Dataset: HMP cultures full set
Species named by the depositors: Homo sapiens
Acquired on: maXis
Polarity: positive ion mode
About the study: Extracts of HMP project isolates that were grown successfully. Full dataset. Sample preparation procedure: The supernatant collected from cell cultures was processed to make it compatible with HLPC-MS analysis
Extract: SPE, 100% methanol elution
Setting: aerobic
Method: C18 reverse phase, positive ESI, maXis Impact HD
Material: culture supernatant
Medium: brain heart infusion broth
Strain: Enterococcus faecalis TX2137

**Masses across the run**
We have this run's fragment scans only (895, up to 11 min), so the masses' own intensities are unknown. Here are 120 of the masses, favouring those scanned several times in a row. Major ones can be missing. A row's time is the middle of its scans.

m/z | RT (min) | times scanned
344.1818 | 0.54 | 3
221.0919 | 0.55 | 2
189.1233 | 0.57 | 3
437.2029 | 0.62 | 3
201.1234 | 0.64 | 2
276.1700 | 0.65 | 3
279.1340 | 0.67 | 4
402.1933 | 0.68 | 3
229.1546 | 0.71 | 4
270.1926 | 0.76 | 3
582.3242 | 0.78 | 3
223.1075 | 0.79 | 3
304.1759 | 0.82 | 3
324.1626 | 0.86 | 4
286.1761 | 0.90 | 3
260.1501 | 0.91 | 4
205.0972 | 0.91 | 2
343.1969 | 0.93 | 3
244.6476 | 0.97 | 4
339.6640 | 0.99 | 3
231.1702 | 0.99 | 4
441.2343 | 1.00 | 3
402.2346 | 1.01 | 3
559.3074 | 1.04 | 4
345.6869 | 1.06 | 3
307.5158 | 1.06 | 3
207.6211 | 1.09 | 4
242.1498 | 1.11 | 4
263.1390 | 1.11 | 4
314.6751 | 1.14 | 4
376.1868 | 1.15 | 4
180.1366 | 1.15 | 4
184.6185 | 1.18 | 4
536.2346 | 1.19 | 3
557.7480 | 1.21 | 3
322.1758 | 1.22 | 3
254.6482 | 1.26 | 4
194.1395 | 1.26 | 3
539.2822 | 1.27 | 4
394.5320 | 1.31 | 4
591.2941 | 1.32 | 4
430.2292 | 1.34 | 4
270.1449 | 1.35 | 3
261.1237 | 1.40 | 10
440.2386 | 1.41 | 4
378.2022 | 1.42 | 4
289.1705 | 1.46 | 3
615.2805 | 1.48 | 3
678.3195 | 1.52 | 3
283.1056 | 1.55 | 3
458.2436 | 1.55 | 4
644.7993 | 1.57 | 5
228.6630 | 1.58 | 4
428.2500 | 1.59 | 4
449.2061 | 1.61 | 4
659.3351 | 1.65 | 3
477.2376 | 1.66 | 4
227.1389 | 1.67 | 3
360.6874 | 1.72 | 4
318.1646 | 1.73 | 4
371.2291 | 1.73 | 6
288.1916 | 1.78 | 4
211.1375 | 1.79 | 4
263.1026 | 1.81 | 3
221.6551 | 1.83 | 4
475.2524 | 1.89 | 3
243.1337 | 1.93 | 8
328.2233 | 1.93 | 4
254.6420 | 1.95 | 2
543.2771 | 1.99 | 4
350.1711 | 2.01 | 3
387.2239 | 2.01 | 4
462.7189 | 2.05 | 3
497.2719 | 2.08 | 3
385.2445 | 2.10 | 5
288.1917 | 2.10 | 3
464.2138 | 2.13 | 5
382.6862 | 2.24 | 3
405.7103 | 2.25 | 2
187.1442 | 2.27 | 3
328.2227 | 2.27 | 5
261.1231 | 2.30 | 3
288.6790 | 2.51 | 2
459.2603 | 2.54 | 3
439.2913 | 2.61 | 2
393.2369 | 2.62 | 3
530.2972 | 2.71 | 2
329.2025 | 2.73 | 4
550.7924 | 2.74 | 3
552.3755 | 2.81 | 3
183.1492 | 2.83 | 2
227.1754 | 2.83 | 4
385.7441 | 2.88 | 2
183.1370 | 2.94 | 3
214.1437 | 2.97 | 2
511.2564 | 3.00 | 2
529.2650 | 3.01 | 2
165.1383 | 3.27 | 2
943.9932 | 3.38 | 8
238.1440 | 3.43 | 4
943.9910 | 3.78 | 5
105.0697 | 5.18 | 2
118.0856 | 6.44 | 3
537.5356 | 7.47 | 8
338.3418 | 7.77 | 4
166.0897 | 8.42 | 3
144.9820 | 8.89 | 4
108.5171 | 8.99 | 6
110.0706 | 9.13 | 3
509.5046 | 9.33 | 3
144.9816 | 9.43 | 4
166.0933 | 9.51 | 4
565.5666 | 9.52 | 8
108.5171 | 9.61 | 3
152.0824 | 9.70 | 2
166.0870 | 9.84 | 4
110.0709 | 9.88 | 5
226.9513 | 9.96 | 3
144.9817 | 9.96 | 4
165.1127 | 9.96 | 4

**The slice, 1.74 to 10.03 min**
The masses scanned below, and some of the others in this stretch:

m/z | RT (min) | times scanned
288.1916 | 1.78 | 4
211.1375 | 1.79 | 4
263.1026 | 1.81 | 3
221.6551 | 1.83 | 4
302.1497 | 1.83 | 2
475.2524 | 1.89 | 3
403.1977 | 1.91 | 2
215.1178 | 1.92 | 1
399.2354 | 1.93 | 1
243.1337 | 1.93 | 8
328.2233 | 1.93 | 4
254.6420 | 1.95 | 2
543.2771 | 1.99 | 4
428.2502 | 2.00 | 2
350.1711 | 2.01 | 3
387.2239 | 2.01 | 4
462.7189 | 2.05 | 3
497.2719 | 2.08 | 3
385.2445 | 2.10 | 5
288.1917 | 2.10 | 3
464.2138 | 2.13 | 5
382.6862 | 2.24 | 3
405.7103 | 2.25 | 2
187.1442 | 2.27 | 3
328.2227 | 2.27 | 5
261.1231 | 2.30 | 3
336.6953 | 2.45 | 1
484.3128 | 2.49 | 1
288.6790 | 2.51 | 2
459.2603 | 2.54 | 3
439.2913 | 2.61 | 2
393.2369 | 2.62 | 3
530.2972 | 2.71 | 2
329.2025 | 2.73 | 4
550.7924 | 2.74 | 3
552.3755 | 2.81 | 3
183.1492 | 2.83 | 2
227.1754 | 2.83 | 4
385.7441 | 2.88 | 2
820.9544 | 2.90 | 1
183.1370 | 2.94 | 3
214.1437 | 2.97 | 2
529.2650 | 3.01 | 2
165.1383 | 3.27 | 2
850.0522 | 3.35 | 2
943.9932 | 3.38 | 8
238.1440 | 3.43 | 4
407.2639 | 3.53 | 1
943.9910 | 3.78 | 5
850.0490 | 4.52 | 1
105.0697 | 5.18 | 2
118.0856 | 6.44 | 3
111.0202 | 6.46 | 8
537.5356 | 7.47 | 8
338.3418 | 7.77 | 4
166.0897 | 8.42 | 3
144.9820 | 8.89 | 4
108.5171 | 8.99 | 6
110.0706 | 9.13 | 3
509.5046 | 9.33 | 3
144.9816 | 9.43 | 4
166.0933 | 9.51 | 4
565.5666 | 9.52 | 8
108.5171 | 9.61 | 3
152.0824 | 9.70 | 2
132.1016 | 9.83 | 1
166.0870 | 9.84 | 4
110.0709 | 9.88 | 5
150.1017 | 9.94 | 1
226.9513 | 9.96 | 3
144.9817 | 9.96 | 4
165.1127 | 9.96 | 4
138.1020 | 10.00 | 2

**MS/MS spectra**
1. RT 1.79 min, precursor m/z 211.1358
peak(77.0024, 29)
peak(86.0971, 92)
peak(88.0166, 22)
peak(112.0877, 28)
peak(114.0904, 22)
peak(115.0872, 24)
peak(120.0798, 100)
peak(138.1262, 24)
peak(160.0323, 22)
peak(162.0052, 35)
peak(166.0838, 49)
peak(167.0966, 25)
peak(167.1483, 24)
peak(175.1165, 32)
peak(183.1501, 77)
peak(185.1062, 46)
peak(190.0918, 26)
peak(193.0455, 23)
No confident formula. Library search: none.

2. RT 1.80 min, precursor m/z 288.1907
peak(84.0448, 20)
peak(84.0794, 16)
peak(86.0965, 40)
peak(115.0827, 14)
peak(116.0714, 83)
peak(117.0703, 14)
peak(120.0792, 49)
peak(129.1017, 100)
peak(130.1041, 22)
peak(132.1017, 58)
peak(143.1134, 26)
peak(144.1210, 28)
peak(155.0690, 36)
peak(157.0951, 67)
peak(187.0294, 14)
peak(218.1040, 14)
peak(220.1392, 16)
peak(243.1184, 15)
C13H26N3O4+; most likely C13H25N3O4 as [M+H]+. No structure assigned. A better scan would help confirm this.
Chance of each structure for C13H25N3O4 [M+H]+:
- Gly-Val-Ile, CCC(C)C(NC(=O)C(NC(=O)CN)C(C)C)C(=O)O: 7%
- Gly-Val-Leu, CC(C)CC(NC(=O)C(NC(=O)CN)C(C)C)C(=O)O: 5%
- none of these: 88%
Peak assignments:
- 84.0448 = C4H6NO+
- 84.0794 = C5H10N+
- 86.0965 = C5H12N+
- 116.0714 = C5H10NO2+
- 117.0703 = C9H9+
- 120.0792 = C8H10N+
- 129.1017 = C6H13N2O+
- 132.1017 = C6H14NO2+
- 155.0690 = C8H11O3+

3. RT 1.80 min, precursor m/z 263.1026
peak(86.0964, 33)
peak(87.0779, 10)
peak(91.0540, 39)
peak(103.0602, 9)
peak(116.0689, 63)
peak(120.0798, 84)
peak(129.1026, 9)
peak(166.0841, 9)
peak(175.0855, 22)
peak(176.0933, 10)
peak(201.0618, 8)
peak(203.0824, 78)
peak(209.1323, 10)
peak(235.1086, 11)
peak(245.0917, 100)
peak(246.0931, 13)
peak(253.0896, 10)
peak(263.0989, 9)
Tentatively O=C(O)CC1NC(=O)C(Cc2ccccc2)NC1=O or a related isomer (C13H14N2O4, [M+H]+). Class: Carboxylic acids and derivatives.
Peak assignments:
- 91.0540 = C7H7+
- 120.0798 = C8H10N+
- 175.0855 = C10H11N2O+ loss of C3H4O3
- 203.0824 = C11H11N2O2+ loss of C2H4O2
- 235.1086 = C12H15N2O3+ loss of CO
- 245.0917 = C13H13N2O3+ loss of H2O
- 263.0989 = C13H15N2O4+ precursor

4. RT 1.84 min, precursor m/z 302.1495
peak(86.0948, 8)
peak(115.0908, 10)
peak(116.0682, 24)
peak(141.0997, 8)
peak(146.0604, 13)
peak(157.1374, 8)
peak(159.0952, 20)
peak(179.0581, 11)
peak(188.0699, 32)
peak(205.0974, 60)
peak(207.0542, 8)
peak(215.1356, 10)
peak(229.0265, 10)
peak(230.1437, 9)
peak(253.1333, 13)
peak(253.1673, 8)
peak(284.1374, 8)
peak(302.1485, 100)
C16H20N3O3+; most likely C16H19N3O3 as [M+H]+. No structure assigned.

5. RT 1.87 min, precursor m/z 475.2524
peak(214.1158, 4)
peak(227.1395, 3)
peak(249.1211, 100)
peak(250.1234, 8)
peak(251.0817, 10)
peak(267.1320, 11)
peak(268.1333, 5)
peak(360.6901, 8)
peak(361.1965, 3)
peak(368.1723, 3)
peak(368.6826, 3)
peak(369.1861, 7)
Ion formula C22H36N4NaO6+; adduct and structure open. A better scan would help confirm this.

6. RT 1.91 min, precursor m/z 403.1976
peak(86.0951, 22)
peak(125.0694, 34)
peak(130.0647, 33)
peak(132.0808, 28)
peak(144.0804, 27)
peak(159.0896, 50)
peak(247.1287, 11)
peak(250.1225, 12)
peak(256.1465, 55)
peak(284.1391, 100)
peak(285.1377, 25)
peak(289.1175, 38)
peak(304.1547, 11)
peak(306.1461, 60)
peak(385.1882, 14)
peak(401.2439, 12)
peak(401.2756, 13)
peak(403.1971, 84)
Tentatively CC(O)C(NC(=O)C(Cc1c[nH]c2ccccc12)NC(=O)C1CCCN1)C(=O)O or a related isomer (C20H26N4O5, [M+H]+).
Peak assignments:
- 86.0951 = C5H12N+
- 125.0694 = C6H9N2O+
- 130.0647 = C9H8N+
- 132.0808 = C9H10N+
- 144.0804 = C10H10N+
- 247.1287 = C10H19N2O5+
- 250.1225 = C17H16NO+
- 256.1465 = C17H20O2+•
- 284.1391 = C16H18N3O2+
- 289.1175 = C15H17N2O4+
- 304.1547 = C17H22NO4+ loss of C3H5N3O
- 385.1882 = C20H25N4O4+ loss of H2O
- 403.1971 = C20H27N4O5+ precursor

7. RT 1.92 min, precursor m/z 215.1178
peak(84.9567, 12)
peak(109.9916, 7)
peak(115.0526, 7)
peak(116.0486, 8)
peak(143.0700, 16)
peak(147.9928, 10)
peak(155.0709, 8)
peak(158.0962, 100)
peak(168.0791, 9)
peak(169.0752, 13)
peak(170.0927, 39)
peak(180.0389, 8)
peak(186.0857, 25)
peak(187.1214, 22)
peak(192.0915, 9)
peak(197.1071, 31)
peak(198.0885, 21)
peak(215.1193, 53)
Mass differences fit H2O to 197.1071, CO to 187.1214, C2H6O to 169.0752. By mass alone: 158.0962 C11H12N+. No confident formula. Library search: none.

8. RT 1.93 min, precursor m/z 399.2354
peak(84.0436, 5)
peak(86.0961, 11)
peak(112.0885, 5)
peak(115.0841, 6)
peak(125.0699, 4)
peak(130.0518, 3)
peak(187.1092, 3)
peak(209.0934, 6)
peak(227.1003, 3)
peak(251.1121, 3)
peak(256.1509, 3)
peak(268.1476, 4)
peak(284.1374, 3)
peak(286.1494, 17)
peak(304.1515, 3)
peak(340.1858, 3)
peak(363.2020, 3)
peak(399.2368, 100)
C17H31N6O5+; most likely C17H30N6O5 as [M+H]+. No structure assigned. A better scan would help confirm this.
Peak assignments:
- 84.0436 = C4H6NO+
- 86.0961 = C5H12N+
- 125.0699 = C6H9N2O+
- 130.0518 = C8H6N2+•
- 187.1092 = C11H13N3+•
- 209.0934 = C13H11N3+•
- 227.1003 = C8H13N5O3+•
- 251.1121 = C11H15N4O3+
- 256.1509 = C11H20N4O3+•
- 286.1494 = C11H20N5O4+
- 304.1515 = C15H20N4O3+•
- 340.1858 = C16H26N3O5+ loss of CH5N3
- 399.2368 = C17H31N6O5+ precursor

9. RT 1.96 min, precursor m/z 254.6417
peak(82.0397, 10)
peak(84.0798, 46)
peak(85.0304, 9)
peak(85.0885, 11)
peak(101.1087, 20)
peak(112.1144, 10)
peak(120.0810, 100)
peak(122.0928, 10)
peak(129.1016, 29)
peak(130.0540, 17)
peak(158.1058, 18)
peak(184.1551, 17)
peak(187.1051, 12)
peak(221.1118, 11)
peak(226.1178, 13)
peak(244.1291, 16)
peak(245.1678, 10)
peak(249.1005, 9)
No confident formula. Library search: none.

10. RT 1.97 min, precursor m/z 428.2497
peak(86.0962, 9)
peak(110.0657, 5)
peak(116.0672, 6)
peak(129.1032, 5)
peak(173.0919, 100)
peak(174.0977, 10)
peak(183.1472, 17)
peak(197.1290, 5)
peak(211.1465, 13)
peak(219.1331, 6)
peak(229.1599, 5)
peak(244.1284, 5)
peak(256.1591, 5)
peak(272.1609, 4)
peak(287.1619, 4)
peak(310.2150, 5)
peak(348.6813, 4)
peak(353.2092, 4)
Tentative composition C19H34N5O6+.
Chance of each structure for C19H33N5O6 [M+H]+:
- CC(C)C(NC(=O)CN)C(=O)NC(C(=O)N1CCCC1C(=O)NCC(=O)O)C(C)C: 10%
- CC(C)C(N)C(=O)NCC(=O)NC(C(=O)N1CCCC1C(=O)NCC(=O)O)C(C)C: 9%
- CCC(C)C(NC(=O)C(C)NC(=O)C(C)N)C(=O)N1CCCC1C(=O)NCC(=O)O (in silico): 5%
- none of these: 76%
Peak assignments:
- 86.0962 = C5H12N+
- 173.0919 = C7H13N2O3+
- 197.1290 = C10H17N2O2+
- 211.1465 = C16H19+
- 219.1331 = C9H19N2O4+
- 244.1284 = C10H18N3O4+
- 256.1591 = C7H22N5O5+
- 272.1609 = C12H22N3O4+

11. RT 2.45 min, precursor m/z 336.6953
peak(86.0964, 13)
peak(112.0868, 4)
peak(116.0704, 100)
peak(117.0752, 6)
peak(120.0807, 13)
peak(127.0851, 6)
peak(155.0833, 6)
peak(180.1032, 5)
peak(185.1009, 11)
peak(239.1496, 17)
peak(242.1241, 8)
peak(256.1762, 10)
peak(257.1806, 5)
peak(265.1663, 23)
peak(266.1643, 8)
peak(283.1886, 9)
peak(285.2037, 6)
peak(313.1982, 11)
By mass alone: 120.0807 C8H10N+, 116.0704 C5H10NO2+, 86.0964 C5H12N+. No confident formula. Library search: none.

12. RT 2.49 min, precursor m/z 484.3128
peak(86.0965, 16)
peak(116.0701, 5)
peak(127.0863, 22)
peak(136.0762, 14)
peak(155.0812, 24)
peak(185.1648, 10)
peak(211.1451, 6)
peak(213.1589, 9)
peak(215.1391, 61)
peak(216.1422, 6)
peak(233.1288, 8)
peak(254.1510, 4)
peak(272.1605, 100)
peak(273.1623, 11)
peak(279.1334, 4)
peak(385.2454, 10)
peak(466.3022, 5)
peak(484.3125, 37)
Tentatively CC(C)CC(NC(=O)C(N)C(C)C)C(=O)NCC(=O)N1CCCC1C(=O)NC(C(=O)O)C(C)C or a related isomer (C23H41N5O6, [M+H]+).
Chance of each structure for C23H41N5O6 [M+H]+:
- CC(C)CC(NC(=O)C(N)C(C)C)C(=O)NCC(=O)N1CCCC1C(=O)NC(C(=O)O)C(C)C: 23%
- CCC(C)C(NC(=O)C(N)C(C)C)C(=O)NCC(=O)N1CCCC1C(=O)NC(C(=O)O)C(C)C (in silico): 3%
- none of these: 74%
Peak assignments:
- 86.0965 = C5H12N+
- 116.0701 = C5H10NO2+
- 127.0863 = C6H11N2O+
- 136.0762 = C8H10NO+
- 155.0812 = C7H11N2O2+
- 185.1648 = C10H21N2O+
- 211.1451 = C11H19N2O2+
- 213.1589 = C11H21N2O2+
- 215.1391 = C10H19N2O3+
- 233.1288 = C13H17N2O2+
- 272.1605 = C12H22N3O4+
- 385.2454 = C18H33N4O5+ loss of C5H9NO
- 466.3022 = C23H40N5O5+ loss of H2O
- 484.3125 = C23H42N5O6+ precursor

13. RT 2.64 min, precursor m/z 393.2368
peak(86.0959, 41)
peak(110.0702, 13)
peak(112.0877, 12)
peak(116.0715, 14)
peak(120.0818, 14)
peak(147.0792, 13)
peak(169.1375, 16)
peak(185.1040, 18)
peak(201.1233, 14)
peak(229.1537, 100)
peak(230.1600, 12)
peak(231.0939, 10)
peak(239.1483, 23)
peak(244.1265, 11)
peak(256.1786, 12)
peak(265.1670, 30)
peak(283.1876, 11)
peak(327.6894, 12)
By mass alone: 116.0715 C5H10NO2+, 86.0959 C5H12N+. Often a marker: 86.0959 (leucine or isoleucine immonium); isomers are possible. No confident formula. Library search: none.

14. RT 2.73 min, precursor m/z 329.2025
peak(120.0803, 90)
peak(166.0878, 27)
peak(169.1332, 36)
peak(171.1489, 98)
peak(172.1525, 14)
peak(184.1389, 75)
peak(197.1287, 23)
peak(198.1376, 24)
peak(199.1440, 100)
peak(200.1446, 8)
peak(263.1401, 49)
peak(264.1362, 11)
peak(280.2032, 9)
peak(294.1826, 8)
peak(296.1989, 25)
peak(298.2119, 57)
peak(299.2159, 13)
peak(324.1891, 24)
By mass alone: 120.0803 C8H10N+. Often a marker: 120.0803 (phenylalanine immonium); isomers are possible. No confident formula. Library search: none.

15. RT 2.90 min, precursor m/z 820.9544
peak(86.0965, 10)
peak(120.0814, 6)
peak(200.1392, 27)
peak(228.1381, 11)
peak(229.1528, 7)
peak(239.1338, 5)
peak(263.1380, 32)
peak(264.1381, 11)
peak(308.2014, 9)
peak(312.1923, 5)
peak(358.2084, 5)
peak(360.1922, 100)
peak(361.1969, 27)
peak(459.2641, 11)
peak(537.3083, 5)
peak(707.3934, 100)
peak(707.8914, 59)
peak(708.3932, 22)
By mass alone: 120.0814 C8H10N+, 86.0965 C5H12N+. No confident formula. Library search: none.

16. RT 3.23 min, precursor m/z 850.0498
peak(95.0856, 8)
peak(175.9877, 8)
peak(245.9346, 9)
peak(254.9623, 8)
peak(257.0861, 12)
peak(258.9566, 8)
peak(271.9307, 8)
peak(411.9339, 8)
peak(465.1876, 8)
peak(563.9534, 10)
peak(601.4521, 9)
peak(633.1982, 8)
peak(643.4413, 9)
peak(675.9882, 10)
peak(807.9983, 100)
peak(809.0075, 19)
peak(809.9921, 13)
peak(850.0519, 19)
Mass differences fit C3H6 to 807.9983. By mass alone: 95.0856 C7H11+. No confident formula. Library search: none.

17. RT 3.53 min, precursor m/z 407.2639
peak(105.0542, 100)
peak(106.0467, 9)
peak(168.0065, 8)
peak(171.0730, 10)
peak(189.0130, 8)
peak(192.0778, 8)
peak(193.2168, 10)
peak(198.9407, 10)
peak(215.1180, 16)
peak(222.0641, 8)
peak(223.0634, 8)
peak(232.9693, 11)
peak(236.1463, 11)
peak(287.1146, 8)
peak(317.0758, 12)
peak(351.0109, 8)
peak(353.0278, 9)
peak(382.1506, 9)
By mass alone: 105.0542 C4H9O3+. No confident formula. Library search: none.

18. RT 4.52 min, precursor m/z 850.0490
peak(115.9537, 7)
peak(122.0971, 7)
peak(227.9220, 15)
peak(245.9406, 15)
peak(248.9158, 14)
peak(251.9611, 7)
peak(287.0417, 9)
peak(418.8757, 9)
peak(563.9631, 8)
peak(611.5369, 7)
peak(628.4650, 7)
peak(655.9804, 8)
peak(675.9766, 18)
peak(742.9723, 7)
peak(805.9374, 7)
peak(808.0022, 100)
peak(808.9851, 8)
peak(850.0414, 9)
Mass differences fit C3H6 to 808.0022. By mass alone: 122.0971 C8H12N+. No confident formula. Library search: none.

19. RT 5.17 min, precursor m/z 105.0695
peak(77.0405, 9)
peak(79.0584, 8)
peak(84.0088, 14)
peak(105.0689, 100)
Tentative composition C8H9+.

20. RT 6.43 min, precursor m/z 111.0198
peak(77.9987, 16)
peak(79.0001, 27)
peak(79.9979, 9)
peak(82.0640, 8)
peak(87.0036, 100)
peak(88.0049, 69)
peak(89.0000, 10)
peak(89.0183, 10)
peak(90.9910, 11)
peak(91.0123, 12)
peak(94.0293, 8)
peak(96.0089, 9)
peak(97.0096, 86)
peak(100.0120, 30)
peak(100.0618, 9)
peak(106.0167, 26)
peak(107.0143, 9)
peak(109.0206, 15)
Mass differences fit HF to 91.0123. By mass alone: 96.0089 C4H2NO2+. No confident formula. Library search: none.

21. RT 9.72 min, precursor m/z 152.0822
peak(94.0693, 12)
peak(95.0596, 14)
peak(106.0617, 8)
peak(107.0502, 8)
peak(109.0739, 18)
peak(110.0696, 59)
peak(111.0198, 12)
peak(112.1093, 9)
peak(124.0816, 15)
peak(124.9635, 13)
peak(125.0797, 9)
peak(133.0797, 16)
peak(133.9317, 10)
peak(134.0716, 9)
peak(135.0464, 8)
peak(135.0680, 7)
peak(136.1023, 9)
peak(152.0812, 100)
C7H10N3O+; most likely C7H9N3O as [M+H]+. No structure assigned.

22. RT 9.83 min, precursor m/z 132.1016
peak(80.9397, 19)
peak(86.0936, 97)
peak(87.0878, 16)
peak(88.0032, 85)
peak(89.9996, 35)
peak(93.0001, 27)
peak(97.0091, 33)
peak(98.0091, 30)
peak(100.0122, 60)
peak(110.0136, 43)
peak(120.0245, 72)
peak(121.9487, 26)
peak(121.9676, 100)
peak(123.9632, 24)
Ion formula C6H14NO2+; adduct and structure open. Much of the strong signal is not assigned to this ion.

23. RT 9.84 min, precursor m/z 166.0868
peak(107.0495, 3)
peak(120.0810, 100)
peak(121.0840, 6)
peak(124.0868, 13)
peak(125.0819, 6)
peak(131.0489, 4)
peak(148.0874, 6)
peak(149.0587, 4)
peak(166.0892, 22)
Likely Phenylalanine, NC(Cc1ccccc1)C(=O)O (C9H11NO2, [M+H]+). Class: Carboxylic acids and derivatives.
Chance of each structure for C9H11NO2 [M+H]+:
- Phenylalanine, NC(Cc1ccccc1)C(=O)O: 89%
- none of these: 11%
Peak assignments:
- 120.0810 = C8H10N+ phenylalanine immonium
- 149.0587 = C9H9O2+ loss of NH3

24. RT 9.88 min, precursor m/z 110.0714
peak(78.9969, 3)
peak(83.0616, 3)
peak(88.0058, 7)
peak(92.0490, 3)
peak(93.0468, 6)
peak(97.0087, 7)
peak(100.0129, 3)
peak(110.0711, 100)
Ion formula C5H8N3+; adduct and structure open. A better scan would help confirm this.

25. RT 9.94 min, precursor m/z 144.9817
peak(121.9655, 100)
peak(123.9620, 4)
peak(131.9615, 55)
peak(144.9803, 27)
Reads as inorganic or metal-containing ion.

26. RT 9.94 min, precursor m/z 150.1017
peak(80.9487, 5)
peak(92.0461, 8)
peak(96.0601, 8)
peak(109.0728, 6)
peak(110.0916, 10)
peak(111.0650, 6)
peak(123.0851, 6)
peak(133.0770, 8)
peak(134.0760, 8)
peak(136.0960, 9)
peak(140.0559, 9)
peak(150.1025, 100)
Tentative composition C8H12N3+. A better scan would help confirm this.

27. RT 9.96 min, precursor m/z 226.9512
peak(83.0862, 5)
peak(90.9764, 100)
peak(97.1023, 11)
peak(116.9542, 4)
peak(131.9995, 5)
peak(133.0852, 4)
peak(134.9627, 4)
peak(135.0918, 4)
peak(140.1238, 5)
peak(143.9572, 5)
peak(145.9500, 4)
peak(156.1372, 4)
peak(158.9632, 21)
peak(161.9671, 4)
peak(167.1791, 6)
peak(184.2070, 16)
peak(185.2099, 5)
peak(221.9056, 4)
Reads as salt cluster ion.

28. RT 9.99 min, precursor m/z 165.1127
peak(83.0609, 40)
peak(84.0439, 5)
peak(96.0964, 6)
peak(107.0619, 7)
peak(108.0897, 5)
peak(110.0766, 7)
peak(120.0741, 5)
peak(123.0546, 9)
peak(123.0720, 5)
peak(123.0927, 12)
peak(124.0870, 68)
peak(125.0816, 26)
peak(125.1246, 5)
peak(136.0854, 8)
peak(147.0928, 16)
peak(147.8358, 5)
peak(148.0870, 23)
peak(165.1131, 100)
Ion formula C8H13N4+; adduct and structure open. A better scan would help confirm this.
Peak assignments:
- 83.0609 = C4H7N2+ loss of C4H6N2
- 124.0870 = C6H10N3+ loss of C2H3N
- 125.0816 = C5H9N4+ loss of C3H4
- 136.0854 = C7H10N3+ loss of CH3N
- 148.0870 = C8H10N3+ loss of NH3
- 165.1131 = C8H13N4+ precursor

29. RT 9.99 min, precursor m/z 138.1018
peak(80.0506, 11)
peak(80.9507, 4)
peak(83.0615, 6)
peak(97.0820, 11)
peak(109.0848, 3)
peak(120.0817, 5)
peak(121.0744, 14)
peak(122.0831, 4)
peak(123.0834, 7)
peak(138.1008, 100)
Ion formula C7H12N3+; adduct and structure open. A better scan would help confirm this.

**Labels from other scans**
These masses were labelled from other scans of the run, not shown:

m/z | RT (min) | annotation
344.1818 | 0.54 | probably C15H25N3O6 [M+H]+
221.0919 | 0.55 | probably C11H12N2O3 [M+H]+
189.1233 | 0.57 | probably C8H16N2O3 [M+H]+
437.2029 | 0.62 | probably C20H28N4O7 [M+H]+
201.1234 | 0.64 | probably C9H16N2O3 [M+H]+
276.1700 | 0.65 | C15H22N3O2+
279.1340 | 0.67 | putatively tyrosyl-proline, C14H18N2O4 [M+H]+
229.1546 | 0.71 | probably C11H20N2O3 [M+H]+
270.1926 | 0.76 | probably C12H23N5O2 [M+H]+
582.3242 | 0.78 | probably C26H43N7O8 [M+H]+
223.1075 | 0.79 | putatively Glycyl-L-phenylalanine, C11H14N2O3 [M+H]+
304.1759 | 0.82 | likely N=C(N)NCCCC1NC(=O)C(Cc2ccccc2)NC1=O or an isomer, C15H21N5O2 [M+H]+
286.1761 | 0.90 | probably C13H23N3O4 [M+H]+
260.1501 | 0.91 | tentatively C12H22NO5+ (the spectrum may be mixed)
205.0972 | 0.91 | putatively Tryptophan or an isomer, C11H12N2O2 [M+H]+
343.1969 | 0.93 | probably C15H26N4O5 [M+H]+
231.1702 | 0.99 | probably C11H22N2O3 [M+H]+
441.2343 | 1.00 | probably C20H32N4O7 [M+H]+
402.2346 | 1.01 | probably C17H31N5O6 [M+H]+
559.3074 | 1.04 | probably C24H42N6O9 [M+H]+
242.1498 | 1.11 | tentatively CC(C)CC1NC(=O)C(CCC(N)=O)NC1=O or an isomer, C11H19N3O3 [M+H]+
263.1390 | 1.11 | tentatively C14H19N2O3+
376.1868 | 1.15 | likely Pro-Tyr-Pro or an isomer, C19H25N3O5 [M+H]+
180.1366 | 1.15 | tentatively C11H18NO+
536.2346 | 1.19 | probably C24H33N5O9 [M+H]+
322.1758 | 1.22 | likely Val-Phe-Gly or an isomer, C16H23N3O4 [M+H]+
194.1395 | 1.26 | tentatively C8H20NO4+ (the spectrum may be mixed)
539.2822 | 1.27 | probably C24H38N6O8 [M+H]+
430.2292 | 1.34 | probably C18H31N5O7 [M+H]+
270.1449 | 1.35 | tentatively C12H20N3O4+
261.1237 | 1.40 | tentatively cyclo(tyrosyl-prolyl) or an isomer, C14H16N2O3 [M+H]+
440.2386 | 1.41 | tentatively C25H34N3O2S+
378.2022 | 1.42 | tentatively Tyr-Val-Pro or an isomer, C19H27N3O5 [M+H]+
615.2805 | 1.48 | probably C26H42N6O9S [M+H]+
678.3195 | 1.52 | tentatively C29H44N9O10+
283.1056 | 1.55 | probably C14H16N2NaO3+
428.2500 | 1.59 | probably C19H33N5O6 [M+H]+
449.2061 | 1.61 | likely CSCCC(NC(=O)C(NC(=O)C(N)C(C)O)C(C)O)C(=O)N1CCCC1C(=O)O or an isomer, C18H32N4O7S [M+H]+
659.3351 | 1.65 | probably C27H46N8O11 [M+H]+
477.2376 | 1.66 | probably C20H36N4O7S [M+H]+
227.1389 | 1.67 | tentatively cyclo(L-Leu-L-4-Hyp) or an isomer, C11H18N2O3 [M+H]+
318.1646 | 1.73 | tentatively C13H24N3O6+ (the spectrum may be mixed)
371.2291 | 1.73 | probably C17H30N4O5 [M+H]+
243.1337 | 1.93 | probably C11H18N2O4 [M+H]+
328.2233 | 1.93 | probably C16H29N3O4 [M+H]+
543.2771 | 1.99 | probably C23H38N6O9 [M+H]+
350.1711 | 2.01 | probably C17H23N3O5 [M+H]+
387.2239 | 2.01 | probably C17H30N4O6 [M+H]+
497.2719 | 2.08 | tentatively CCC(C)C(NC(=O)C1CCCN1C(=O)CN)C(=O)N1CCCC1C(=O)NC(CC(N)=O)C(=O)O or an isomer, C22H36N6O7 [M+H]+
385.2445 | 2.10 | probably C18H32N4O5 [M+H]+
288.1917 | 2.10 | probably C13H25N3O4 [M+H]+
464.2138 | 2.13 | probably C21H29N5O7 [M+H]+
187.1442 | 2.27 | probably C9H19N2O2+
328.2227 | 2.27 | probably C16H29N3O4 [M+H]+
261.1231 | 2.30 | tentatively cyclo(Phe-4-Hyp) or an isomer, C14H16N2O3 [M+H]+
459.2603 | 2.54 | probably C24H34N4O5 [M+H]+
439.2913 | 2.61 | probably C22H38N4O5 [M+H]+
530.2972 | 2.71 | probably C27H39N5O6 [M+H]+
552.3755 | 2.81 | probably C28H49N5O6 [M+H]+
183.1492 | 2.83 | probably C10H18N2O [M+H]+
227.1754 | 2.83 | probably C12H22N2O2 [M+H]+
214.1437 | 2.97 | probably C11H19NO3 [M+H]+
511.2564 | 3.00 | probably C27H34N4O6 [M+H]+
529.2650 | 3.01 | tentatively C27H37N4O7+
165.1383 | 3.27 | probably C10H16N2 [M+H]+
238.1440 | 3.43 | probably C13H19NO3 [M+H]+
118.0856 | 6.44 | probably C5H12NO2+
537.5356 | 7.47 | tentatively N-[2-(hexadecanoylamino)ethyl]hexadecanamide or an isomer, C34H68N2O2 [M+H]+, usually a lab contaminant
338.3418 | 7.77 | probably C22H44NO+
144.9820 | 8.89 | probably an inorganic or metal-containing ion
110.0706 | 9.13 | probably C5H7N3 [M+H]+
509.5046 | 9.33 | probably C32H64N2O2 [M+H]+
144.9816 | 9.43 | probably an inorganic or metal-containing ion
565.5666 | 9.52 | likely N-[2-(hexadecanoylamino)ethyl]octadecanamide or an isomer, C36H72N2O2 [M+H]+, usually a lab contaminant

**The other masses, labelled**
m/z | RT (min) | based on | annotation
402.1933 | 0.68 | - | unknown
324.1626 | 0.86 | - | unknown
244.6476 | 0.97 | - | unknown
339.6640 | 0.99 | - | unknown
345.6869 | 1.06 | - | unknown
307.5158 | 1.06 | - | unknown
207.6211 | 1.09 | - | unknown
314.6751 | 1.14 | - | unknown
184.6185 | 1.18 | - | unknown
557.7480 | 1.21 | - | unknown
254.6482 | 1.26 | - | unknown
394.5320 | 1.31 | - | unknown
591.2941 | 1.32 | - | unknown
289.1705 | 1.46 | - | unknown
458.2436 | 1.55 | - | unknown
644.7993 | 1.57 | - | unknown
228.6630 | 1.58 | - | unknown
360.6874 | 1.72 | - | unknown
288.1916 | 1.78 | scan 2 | probably C13H25N3O4 [M+H]+
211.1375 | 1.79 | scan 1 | unknown
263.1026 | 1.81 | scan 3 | tentatively O=C(O)CC1NC(=O)C(Cc2ccccc2)NC1=O or an isomer, C13H14N2O4 [M+H]+
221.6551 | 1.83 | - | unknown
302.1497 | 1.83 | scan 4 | probably C16H19N3O3 [M+H]+
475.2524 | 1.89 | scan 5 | probably C22H36N4NaO6+
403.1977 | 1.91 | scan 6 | tentatively CC(O)C(NC(=O)C(Cc1c[nH]c2ccccc12)NC(=O)C1CCCN1)C(=O)O or an isomer, C20H26N4O5 [M+H]+
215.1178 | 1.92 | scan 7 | unknown
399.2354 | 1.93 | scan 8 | probably C17H30N6O5 [M+H]+
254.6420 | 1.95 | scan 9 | unknown
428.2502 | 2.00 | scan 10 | tentatively C19H34N5O6+
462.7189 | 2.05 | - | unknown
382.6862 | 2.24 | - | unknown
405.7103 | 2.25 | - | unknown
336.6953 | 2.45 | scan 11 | unknown
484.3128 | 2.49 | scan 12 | tentatively CC(C)CC(NC(=O)C(N)C(C)C)C(=O)NCC(=O)N1CCCC1C(=O)NC(C(=O)O)C(C)C or an isomer, C23H41N5O6 [M+H]+
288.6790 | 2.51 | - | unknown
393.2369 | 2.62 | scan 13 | unknown
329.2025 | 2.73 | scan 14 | unknown
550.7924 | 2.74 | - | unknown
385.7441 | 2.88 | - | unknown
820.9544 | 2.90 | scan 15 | unknown
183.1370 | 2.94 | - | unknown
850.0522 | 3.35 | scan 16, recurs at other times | unknown (perhaps background, or a peak's tail)
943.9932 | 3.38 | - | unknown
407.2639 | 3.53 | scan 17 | unknown
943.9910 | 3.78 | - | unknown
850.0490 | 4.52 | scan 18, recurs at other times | unknown (perhaps background, or a peak's tail)
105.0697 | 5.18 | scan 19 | tentatively C8H9+
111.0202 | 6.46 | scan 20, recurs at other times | unknown (perhaps background, or a peak's tail)
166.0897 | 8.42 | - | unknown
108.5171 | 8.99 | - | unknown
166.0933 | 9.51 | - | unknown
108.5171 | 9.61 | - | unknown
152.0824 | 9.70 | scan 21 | probably C7H9N3O [M+H]+
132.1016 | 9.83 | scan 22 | probably C6H14NO2+ (the spectrum may be mixed)
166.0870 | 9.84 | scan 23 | likely Phenylalanine, C9H11NO2 [M+H]+
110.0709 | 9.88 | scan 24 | probably C5H8N3+
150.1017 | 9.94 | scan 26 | tentatively C8H12N3+
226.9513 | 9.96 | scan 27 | probably a salt cluster ion
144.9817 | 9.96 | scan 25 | probably an inorganic or metal-containing ion
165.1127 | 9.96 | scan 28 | probably C8H13N4+
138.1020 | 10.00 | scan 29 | probably C7H12N3+